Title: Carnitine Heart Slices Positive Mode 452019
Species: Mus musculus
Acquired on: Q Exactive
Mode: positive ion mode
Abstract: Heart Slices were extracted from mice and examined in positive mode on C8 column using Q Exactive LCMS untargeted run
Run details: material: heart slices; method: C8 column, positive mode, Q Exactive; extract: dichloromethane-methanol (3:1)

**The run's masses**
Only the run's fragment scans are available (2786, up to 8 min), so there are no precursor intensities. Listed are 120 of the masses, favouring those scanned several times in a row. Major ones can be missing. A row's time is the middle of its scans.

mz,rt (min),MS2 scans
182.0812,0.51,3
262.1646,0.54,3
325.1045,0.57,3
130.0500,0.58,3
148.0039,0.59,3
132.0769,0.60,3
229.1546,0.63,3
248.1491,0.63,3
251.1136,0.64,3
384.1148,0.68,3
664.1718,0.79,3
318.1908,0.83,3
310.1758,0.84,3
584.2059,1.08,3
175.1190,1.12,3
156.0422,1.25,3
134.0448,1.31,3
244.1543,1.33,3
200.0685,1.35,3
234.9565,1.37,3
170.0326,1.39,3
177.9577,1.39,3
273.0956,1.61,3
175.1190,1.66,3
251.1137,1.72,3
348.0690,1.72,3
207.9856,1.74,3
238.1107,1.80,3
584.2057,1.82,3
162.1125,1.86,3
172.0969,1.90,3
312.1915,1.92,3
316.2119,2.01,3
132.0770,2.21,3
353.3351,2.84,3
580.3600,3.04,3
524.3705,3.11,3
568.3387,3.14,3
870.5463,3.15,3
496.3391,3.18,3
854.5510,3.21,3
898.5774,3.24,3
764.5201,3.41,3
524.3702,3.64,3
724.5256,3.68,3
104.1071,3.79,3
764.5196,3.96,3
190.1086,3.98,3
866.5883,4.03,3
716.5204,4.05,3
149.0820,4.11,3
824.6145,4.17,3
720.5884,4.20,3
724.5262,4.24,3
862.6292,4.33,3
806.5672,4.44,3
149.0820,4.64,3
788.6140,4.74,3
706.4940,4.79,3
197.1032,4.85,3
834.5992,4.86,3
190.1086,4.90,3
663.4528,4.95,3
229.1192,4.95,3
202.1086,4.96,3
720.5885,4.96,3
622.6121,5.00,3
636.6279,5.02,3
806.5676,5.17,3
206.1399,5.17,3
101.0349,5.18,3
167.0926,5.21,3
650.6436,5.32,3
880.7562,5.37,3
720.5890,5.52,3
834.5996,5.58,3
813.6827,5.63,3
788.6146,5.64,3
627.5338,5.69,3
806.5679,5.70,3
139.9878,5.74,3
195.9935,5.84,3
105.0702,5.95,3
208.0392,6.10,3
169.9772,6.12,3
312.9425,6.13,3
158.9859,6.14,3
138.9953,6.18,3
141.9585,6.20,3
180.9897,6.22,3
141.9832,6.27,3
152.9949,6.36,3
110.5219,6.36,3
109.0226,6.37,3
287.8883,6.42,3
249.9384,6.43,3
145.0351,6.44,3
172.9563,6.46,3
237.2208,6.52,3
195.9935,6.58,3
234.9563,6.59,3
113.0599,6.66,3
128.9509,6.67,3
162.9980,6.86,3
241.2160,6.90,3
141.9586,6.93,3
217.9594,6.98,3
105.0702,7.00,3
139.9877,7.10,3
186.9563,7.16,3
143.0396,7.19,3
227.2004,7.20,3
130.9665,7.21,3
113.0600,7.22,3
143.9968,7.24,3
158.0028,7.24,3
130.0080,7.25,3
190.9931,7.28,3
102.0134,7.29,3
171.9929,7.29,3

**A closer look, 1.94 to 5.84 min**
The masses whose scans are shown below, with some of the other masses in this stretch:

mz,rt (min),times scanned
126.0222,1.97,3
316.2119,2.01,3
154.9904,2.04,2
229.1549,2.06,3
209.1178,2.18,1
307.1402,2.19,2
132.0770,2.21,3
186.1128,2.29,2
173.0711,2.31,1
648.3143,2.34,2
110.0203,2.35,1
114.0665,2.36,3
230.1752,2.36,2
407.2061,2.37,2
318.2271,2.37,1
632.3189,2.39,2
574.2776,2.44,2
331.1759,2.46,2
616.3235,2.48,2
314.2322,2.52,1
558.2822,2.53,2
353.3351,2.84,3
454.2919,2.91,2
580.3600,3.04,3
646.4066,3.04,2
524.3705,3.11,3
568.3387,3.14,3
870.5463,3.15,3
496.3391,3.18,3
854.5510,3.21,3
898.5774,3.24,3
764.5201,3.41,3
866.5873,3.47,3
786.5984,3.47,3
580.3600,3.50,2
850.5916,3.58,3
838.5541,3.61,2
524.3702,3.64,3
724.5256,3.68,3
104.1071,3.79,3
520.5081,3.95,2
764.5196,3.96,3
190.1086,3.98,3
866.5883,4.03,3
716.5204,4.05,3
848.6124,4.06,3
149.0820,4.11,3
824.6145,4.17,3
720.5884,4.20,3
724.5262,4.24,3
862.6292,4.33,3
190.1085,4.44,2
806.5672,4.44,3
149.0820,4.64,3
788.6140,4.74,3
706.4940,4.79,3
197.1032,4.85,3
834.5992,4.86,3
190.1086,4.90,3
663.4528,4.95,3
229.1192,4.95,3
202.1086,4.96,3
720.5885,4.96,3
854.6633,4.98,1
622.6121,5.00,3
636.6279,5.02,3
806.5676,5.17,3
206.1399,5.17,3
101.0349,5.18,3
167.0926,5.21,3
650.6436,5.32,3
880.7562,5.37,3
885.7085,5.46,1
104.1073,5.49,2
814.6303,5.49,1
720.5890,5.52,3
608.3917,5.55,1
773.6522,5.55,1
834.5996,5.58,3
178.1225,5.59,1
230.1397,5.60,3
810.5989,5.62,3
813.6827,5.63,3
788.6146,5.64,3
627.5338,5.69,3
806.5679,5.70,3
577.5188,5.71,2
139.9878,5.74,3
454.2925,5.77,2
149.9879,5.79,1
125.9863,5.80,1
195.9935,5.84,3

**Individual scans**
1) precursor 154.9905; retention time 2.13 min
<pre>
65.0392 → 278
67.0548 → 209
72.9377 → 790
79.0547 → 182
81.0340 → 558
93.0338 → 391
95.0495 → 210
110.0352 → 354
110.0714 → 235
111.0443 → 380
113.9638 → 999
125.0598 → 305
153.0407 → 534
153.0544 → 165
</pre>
Reads as iron adduct ion (FeC4H7N2O+).

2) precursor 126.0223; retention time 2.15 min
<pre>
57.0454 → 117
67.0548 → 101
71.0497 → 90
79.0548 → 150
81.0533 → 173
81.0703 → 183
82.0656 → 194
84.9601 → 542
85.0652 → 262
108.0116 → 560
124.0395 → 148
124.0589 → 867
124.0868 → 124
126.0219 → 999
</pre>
The ion is C2H8NO3S+. Some main peaks are unassigned, so the spectrum may be mixed.

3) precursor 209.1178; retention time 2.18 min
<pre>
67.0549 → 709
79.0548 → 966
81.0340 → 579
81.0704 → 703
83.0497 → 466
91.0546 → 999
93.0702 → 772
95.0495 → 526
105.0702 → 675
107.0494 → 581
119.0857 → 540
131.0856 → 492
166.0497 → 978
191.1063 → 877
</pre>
Fragments with one fitting formula: 131.0856 C10H11+, 119.0857 C9H11+, 107.0494 C7H7O+, 105.0702 C8H9+, 95.0495 C6H7O+, 93.0702 C7H9+, 91.0546 C7H7+, 83.0497 C5H7O+, 81.0704 C6H9+, 81.0340 C5H5O+, 79.0548 C6H7+, 67.0549 C5H7+. Commonly read as 91.0546 (benzyl or tropylium), though other structures fit.

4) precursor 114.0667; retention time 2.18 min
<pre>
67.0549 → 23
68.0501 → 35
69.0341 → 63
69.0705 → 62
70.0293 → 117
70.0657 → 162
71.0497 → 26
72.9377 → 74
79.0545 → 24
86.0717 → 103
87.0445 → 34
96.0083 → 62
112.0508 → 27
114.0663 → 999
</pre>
Neutral losses: CO to 86.0717. Fragments with one fitting formula: 112.0508 C4H6N3O+, 87.0445 C4H7O2+, 71.0497 C4H7O+, 70.0657 C4H8N+, 70.0293 C3H4NO+, 69.0705 C5H9+, 69.0341 C4H5O+, 68.0501 C4H6N+, 67.0549 C5H7+. Commonly read as 70.0657 (proline immonium), though other structures fit.

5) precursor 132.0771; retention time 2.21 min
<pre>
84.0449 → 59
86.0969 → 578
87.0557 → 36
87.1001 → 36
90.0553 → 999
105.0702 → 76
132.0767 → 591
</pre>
Likely Creatine, CN(CC(=O)O)C(=N)N (C4H9N3O2, [M+H]+). Class: Carboxylic acids and derivatives.
Chance of each structure for C4H9N3O2 [M+H]+: Creatine, CN(CC(=O)O)C(=N)N, p=87%; not listed, p=13%
Annotated peaks: 90.0553 C3H8NO2+ (CH2N2 lost); 132.0767 C4H10N3O2+ (precursor)

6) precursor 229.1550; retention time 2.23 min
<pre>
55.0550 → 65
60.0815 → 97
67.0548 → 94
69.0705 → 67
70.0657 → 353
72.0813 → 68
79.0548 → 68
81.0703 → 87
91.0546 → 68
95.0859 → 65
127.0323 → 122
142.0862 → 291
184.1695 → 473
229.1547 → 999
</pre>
Best ion formula, uncertain: C11H21N2O3+. A better scan would help confirm this.
Annotated peaks: 55.0550 C4H7+; 60.0815 C3H10N+; 67.0548 C5H7+; 69.0705 C5H9+; 70.0657 C4H8N+; 72.0813 C4H10N+; 79.0548 C6H7+; 81.0703 C6H9+; 91.0546 C7H7+; 95.0859 C7H11+; 142.0862 C7H12NO2+ (C4H9NO lost); 229.1547 C11H21N2O3+ (precursor)

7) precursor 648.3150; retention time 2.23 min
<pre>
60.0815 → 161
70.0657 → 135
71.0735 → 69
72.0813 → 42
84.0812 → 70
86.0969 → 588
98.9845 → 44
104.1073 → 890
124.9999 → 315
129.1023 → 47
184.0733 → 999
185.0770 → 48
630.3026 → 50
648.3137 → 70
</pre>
Fragments with one fitting formula: 104.1073 C5H14NO+, 86.0969 C5H12N+, 84.0812 C5H10N+, 70.0657 C4H8N+, 60.0815 C3H10N+. Commonly read as 104.1073 (choline), though other structures fit.

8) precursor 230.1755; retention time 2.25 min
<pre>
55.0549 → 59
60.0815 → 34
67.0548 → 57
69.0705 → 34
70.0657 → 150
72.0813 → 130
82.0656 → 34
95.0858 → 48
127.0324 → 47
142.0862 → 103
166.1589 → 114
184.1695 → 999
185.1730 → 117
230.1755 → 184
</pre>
Likely formula C12H23NO3 ([M+H]+, ion C12H24NO3+).
Annotated peaks: 55.0549 C4H7+; 67.0548 C5H7+; 70.0657 C4H8N+; 72.0813 C4H10N+; 95.0858 C7H11+; 142.0862 C7H12NO2+ (C5H12O lost); 166.1589 C11H20N+ (CH2O2 + H2O lost); 184.1695 C11H22NO+ (CH2O2 lost); 230.1755 C12H24NO3+ (precursor)

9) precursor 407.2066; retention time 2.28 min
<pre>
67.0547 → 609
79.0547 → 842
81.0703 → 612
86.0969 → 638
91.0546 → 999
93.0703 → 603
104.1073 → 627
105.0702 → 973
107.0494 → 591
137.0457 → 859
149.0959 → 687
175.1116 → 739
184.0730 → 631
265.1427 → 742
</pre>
Tentative formulas, best first: C23H27N4O3+ 0.48. Fragments with one fitting formula: 107.0494 C7H7O+, 105.0702 C8H9+, 104.1073 C5H14NO+, 93.0703 C7H9+, 91.0546 C7H7+, 86.0969 C5H12N+, 81.0703 C6H9+, 79.0547 C6H7+, 67.0547 C5H7+. Commonly read as 104.1073 (choline), 91.0546 (benzyl or tropylium), though other structures fit.

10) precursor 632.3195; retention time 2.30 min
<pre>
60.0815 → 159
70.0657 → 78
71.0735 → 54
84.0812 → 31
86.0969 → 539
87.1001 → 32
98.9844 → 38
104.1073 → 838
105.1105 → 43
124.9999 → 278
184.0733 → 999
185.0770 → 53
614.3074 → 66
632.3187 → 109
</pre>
Tentative formulas, best first: C35H47NNaO8+ 0.13. Fragments with one fitting formula: 104.1073 C5H14NO+, 86.0969 C5H12N+, 70.0657 C4H8N+, 60.0815 C3H10N+. Commonly read as 104.1073 (choline), though other structures fit.

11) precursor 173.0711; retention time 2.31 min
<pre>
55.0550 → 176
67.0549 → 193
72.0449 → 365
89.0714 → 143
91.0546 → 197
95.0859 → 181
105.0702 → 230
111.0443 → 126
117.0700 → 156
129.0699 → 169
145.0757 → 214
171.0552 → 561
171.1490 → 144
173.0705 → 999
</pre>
Best ion formula, uncertain: C10H9N2O+. This spectrum alone may not be enough to confirm it.

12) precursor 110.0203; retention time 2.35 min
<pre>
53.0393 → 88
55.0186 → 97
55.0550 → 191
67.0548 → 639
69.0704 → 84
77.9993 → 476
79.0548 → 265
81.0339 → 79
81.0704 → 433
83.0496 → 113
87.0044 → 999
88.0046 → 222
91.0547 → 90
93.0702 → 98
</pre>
Fragments with one fitting formula: 55.0186 C3H3O+.

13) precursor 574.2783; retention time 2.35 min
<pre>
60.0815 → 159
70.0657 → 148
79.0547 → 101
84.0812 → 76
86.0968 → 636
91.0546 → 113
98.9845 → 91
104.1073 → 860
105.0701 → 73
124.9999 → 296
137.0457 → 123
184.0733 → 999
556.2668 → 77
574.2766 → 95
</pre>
Tentative formulas, best first: C32H41NNaO7+ 0.11. Fragments with one fitting formula: 105.0701 C8H9+, 104.1073 C5H14NO+, 91.0546 C7H7+, 86.0968 C5H12N+, 84.0812 C5H10N+, 79.0547 C6H7+, 70.0657 C4H8N+, 60.0815 C3H10N+. Commonly read as 104.1073 (choline), though other structures fit.

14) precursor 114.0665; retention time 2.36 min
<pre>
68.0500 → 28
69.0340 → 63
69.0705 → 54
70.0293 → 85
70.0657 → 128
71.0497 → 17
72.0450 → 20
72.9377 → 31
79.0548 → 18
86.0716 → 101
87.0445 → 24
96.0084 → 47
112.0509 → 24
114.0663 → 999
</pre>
Likely formula C4H7N3O ([M+H]+, ion C4H8N3O+).

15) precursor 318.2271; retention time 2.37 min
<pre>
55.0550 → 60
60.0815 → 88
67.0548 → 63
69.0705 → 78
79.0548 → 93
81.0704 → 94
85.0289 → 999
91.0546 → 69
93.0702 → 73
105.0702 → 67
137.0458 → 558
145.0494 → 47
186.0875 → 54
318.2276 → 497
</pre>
[M+H]+ of CAR 9:0;O, C16H31NO5 (rule-based lipid annotation).
Annotated peaks: 55.0550 C4H7+; 60.0815 C3H10N+; 67.0548 C5H7+; 69.0705 C5H9+; 79.0548 C6H7+; 81.0704 C6H9+; 85.0289 C4H5O2+; 91.0546 C7H7+; 93.0702 C7H9+; 105.0702 C8H9+; 137.0458 C4H9O5+; 145.0494 C6H9O4+; 318.2276 C16H32NO5+ (precursor)

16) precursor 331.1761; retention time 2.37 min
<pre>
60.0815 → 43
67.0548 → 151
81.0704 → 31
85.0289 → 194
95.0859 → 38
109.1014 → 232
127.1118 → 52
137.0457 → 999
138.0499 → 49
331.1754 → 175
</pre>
Tentative formulas, best first: C17H23N4O3+ 0.52. The first would be C17H22N4O3 as [M+H]+. Under C17H23N4O3+: peaks explained: 137.0457 C5H5N4O+, 127.1118 C8H15O+, 109.1014 C8H13+, 85.0289 C4H5O2+, 67.0548 C5H7+, 60.0815 C3H10N+.

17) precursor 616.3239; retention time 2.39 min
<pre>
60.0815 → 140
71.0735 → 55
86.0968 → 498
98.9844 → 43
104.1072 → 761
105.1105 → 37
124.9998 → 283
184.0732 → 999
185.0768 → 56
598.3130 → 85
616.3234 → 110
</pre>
Tentatively the lipid LPC 22:6;O3 (C30H50NO10P, [M+H]+).
Annotated peaks: 60.0815 C3H10N+; 86.0968 C5H12N+; 98.9844 H4O4P+; 104.1072 C5H14NO+; 124.9998 C2H6O4P+; 184.0732 C5H15NO4P+; 598.3130 C30H49NO9P+ (H2O lost); 616.3234 C30H51NO10P+ (precursor)

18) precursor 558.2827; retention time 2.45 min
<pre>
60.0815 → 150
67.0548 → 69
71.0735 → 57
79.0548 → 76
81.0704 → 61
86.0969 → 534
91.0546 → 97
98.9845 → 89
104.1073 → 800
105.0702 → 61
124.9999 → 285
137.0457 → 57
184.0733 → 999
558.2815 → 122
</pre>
Tentative formulas, best first: C27H45NO9P+ 0.84; C32H41NNaO6+ 0.13. The first would be C27H44NO9P as [M+H]+. Under C27H45NO9P+: assigned product ions: 184.0733 C5H15NO4P+, 137.0457 C4H9O5+, 124.9999 C2H6O4P+, 105.0702 C8H9+, 104.1073 C5H14NO+, 98.9845 H4O4P+, 91.0546 C7H7+, 86.0969 C5H12N+, 81.0704 C6H9+, 79.0548 C6H7+, 67.0548 C5H7+, 60.0815 C3H10N+.

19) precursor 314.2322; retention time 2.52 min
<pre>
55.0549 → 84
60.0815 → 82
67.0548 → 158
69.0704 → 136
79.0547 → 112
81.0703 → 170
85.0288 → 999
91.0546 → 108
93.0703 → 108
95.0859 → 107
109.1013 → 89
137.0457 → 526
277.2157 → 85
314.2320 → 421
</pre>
Lipid: CAR 10:1 (C17H31NO4, [M+H]+).
Annotated peaks: 55.0549 C4H7+; 60.0815 C3H10N+; 67.0548 C5H7+; 69.0704 C5H9+; 79.0547 C6H7+; 81.0703 C6H9+; 85.0288 C4H5O2+; 91.0546 C7H7+; 93.0703 C7H9+; 95.0859 C7H11+; 109.1013 C8H13+; 314.2320 C17H32NO4+ (precursor)

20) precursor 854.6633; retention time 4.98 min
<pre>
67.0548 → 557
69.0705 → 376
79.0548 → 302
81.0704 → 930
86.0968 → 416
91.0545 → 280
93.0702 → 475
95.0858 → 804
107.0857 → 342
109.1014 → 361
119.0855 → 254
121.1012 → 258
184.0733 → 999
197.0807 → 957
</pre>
Level 4: C49H93NO8P+.
Annotated peaks: 67.0548 C5H7+; 69.0705 C5H9+; 79.0548 C6H7+; 81.0704 C6H9+; 86.0968 C5H12N+; 91.0545 C7H7+; 93.0702 C7H9+; 95.0858 C7H11+; 107.0857 C8H11+; 109.1014 C8H13+; 119.0855 C9H11+; 121.1012 C9H13+; 184.0733 C5H15NO4P+; 197.0807 C10H13O4+

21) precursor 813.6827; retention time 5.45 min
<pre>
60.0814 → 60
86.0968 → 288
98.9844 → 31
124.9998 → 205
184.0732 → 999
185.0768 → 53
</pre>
Fragments are those of a sphingomyelin. Mass fits SM 42:2;O2, C47H93N2O6P, as [M+H]+.
Annotated peaks: 60.0814 C3H10N+; 86.0968 C5H12N+; 124.9998 C2H6O4P+; 184.0732 C5H15NO4P+

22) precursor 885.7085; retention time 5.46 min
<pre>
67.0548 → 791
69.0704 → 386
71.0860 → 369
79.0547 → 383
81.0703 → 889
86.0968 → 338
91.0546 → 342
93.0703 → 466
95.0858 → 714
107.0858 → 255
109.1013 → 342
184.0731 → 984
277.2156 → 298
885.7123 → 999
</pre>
Fragments with one fitting formula: 109.1013 C8H13+, 107.0858 C8H11+, 95.0858 C7H11+, 93.0703 C7H9+, 91.0546 C7H7+, 86.0968 C5H12N+, 81.0703 C6H9+, 79.0547 C6H7+, 71.0860 C5H11+, 69.0704 C5H9+, 67.0548 C5H7+. Commonly read as 91.0546 (benzyl or tropylium), though other structures fit.

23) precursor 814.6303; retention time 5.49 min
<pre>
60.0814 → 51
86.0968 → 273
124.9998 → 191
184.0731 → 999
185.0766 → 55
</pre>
PC 38:2, C46H88NO8P, [M+H]+; phosphatidylcholine by its class-specific fragments. Sum composition; the individual chains are not resolved.
Annotated peaks: 60.0814 C3H10N+; 86.0968 C5H12N+; 124.9998 C2H6O4P+; 184.0731 C5H15NO4P+

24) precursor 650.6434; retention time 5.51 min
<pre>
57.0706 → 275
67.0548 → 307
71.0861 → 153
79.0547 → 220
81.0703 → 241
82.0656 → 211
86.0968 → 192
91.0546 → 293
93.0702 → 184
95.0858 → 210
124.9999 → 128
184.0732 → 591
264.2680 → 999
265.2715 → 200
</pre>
ceramide; Cer 18:1;O2/24:0; C42H83NO3; [M+H]+.
Annotated peaks: 57.0706 C4H9+; 67.0548 C5H7+; 71.0861 C5H11+; 79.0547 C6H7+; 81.0703 C6H9+; 82.0656 C5H8N+; 91.0546 C7H7+; 93.0702 C7H9+; 95.0858 C7H11+; 264.2680 C18H34N+

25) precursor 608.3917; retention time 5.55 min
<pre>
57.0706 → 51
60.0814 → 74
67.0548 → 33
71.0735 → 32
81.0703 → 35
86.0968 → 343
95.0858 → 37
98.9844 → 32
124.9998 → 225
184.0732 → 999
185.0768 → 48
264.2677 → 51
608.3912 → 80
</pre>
Likely formula C30H58NO9P ([M+H]+, ion C30H59NO9P+). Class: Glycerophospholipids.
Annotated peaks: 57.0706 C4H9+; 60.0814 C3H10N+; 86.0968 C5H12N+; 124.9998 C2H6O4P+; 184.0732 C5H15NO4P+; 608.3912 C30H59NO9P+ (precursor)

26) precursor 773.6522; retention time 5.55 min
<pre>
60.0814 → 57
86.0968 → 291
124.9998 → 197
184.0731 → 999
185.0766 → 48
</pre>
Level 3: SM 39:1;O2 | C44H89N2O6P | [M+H]+.
Annotated peaks: 60.0814 C3H10N+; 86.0968 C5H12N+; 124.9998 C2H6O4P+; 184.0731 C5H15NO4P+

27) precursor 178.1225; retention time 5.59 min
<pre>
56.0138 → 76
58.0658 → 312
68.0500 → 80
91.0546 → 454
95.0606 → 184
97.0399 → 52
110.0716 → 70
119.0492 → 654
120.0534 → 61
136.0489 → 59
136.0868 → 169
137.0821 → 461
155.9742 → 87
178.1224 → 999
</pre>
The ion is C11H16NO+.
Chance of each structure for C11H16NO [M]+: (2-formylphenyl)methyl-trimethylazanium, C[N+](C)(C)Cc1ccccc1C=O, p=5%; (4-formylphenyl)methyl-trimethylazanium, C[N+](C)(C)Cc1ccc(C=O)cc1, p=5%; not listed, p=90%
Annotated peaks: 56.0138 C2H2NO+; 58.0658 C3H8N+; 68.0500 C4H6N+; 91.0546 C7H7+ (C4H9NO lost); 119.0492 C8H7O+ (C3H9N lost); 178.1224 C11H16NO+ (precursor)

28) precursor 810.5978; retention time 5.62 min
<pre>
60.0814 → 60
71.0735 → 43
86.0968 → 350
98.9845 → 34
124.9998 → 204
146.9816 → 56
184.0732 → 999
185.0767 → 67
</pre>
Likely formula C46H84NO8P ([M+H]+, ion C46H85NO8P+). Class: Glycerophospholipids.
Annotated peaks: 60.0814 C3H10N+; 86.0968 C5H12N+; 124.9998 C2H6O4P+; 184.0732 C5H15NO4P+

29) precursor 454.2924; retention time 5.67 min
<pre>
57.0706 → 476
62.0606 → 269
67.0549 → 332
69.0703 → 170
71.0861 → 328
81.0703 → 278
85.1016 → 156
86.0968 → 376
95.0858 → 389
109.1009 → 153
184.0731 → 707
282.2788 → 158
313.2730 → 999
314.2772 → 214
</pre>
The ion is C21H45NO7P+. Class: Glycerophospholipids.
Annotated peaks: 57.0706 C4H9+; 62.0606 C2H8NO+; 67.0549 C5H7+; 69.0703 C5H9+; 71.0861 C5H11+; 81.0703 C6H9+; 85.1016 C6H13+; 86.0968 C5H12N+; 95.0858 C7H11+; 109.1009 C8H13+; 184.0731 C5H15NO4P+; 282.2788 C18H36NO+; 313.2730 C19H37O3+

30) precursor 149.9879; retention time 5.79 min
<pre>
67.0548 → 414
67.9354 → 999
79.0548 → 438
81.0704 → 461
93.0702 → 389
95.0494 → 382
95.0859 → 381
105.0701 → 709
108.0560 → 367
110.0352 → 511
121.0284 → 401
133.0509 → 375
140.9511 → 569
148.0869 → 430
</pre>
Likely inorganic or metal-containing ion. A better scan would help confirm this.

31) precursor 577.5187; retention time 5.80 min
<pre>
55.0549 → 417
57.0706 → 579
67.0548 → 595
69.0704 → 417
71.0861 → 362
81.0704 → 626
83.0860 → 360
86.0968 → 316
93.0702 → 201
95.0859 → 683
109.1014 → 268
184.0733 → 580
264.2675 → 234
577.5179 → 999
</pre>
Fragments with one fitting formula: 109.1014 C8H13+, 95.0859 C7H11+, 93.0702 C7H9+, 86.0968 C5H12N+, 83.0860 C6H11+, 81.0704 C6H9+, 71.0861 C5H11+, 69.0704 C5H9+, 67.0548 C5H7+, 57.0706 C4H9+, 55.0549 C4H7+.

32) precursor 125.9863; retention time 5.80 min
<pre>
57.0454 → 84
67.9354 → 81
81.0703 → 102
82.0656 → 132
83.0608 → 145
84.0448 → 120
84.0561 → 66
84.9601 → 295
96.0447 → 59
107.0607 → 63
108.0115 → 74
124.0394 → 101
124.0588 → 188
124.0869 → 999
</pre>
Unknown.

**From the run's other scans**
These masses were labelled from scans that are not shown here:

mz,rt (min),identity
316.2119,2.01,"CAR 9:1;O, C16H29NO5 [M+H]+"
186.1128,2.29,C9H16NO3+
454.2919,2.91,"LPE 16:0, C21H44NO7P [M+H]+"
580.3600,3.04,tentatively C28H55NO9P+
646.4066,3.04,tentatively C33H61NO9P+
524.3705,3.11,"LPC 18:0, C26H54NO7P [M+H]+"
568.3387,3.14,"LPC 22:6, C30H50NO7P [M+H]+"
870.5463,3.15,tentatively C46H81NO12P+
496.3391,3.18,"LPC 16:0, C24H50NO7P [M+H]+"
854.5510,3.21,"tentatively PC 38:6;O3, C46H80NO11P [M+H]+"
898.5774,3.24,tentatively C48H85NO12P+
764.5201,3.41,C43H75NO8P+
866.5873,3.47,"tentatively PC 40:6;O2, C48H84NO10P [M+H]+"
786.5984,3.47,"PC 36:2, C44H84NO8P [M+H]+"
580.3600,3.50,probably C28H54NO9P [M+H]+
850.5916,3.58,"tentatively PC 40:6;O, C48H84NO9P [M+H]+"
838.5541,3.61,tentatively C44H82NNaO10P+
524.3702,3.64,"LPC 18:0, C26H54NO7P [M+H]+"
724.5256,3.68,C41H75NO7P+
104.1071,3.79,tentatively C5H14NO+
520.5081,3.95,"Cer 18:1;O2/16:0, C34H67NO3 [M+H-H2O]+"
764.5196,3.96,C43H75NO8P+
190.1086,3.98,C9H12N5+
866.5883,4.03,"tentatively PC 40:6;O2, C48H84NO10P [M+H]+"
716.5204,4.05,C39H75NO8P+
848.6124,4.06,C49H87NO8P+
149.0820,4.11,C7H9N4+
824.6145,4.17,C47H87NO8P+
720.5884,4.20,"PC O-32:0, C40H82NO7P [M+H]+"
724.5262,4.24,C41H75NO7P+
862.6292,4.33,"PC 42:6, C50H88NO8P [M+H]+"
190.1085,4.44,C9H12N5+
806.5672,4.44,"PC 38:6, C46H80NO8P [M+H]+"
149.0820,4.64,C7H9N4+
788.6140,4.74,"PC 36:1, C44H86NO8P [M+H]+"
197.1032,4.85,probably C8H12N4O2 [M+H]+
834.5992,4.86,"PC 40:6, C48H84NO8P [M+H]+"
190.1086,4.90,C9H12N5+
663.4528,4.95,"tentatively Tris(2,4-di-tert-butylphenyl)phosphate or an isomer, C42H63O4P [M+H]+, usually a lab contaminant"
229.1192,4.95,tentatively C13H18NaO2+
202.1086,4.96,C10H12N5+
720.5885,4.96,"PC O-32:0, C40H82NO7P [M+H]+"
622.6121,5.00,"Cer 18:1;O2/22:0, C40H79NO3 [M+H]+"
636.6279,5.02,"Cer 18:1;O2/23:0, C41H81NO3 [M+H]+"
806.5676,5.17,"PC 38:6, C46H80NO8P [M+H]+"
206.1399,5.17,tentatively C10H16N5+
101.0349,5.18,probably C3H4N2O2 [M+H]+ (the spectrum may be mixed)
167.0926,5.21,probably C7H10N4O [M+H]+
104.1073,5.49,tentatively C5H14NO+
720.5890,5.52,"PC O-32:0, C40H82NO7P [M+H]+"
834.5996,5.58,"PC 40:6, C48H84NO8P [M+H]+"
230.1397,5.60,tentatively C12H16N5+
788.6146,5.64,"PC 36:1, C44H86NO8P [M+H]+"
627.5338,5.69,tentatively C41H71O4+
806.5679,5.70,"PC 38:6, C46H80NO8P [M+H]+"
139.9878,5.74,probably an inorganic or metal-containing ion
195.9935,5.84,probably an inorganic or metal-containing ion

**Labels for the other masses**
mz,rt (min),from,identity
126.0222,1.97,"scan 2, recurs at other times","probably C2H8NO3S+ (the spectrum may be mixed) (perhaps background, or a peak's tail)"
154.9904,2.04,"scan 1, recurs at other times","probably an iron adduct ion (perhaps background, or a peak's tail)"
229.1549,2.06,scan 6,tentatively C11H21N2O3+
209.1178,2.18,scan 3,unlabelled
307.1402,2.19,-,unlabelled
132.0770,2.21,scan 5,"likely Creatine, C4H9N3O2 [M+H]+"
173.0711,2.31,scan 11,tentatively C10H9N2O+
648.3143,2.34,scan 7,unlabelled
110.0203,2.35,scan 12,unlabelled
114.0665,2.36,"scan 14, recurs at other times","probably C4H7N3O [M+H]+ (perhaps background, or a peak's tail)"
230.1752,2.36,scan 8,probably C12H23NO3 [M+H]+
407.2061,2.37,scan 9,unlabelled
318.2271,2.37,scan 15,"CAR 9:0;O, C16H31NO5 [M+H]+"
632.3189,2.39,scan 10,unlabelled
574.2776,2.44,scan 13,unlabelled
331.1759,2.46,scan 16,unlabelled
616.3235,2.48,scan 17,"tentatively LPC 22:6;O3, C30H50NO10P [M+H]+"
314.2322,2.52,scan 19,"CAR 10:1, C17H31NO4 [M+H]+"
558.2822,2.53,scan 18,unlabelled
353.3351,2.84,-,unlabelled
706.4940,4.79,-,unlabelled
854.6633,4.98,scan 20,C49H93NO8P+
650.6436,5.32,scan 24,"Cer 18:1;O2/24:0, C42H83NO3 [M+H]+"
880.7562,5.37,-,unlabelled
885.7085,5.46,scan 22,unlabelled
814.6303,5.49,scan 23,"PC 38:2, C46H88NO8P [M+H]+"
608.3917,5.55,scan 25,probably C30H58NO9P [M+H]+
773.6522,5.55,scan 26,"SM 39:1;O2, C44H89N2O6P [M+H]+"
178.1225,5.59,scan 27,C11H16NO+
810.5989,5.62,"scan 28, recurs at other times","probably C46H84NO8P [M+H]+ (perhaps background, or a peak's tail)"
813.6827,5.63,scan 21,"SM 42:2;O2, C47H93N2O6P [M+H]+"
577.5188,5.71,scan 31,unlabelled
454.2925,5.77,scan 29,C21H45NO7P+
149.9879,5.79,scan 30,probably an inorganic or metal-containing ion
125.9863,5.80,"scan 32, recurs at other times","unlabelled (perhaps background, or a peak's tail)"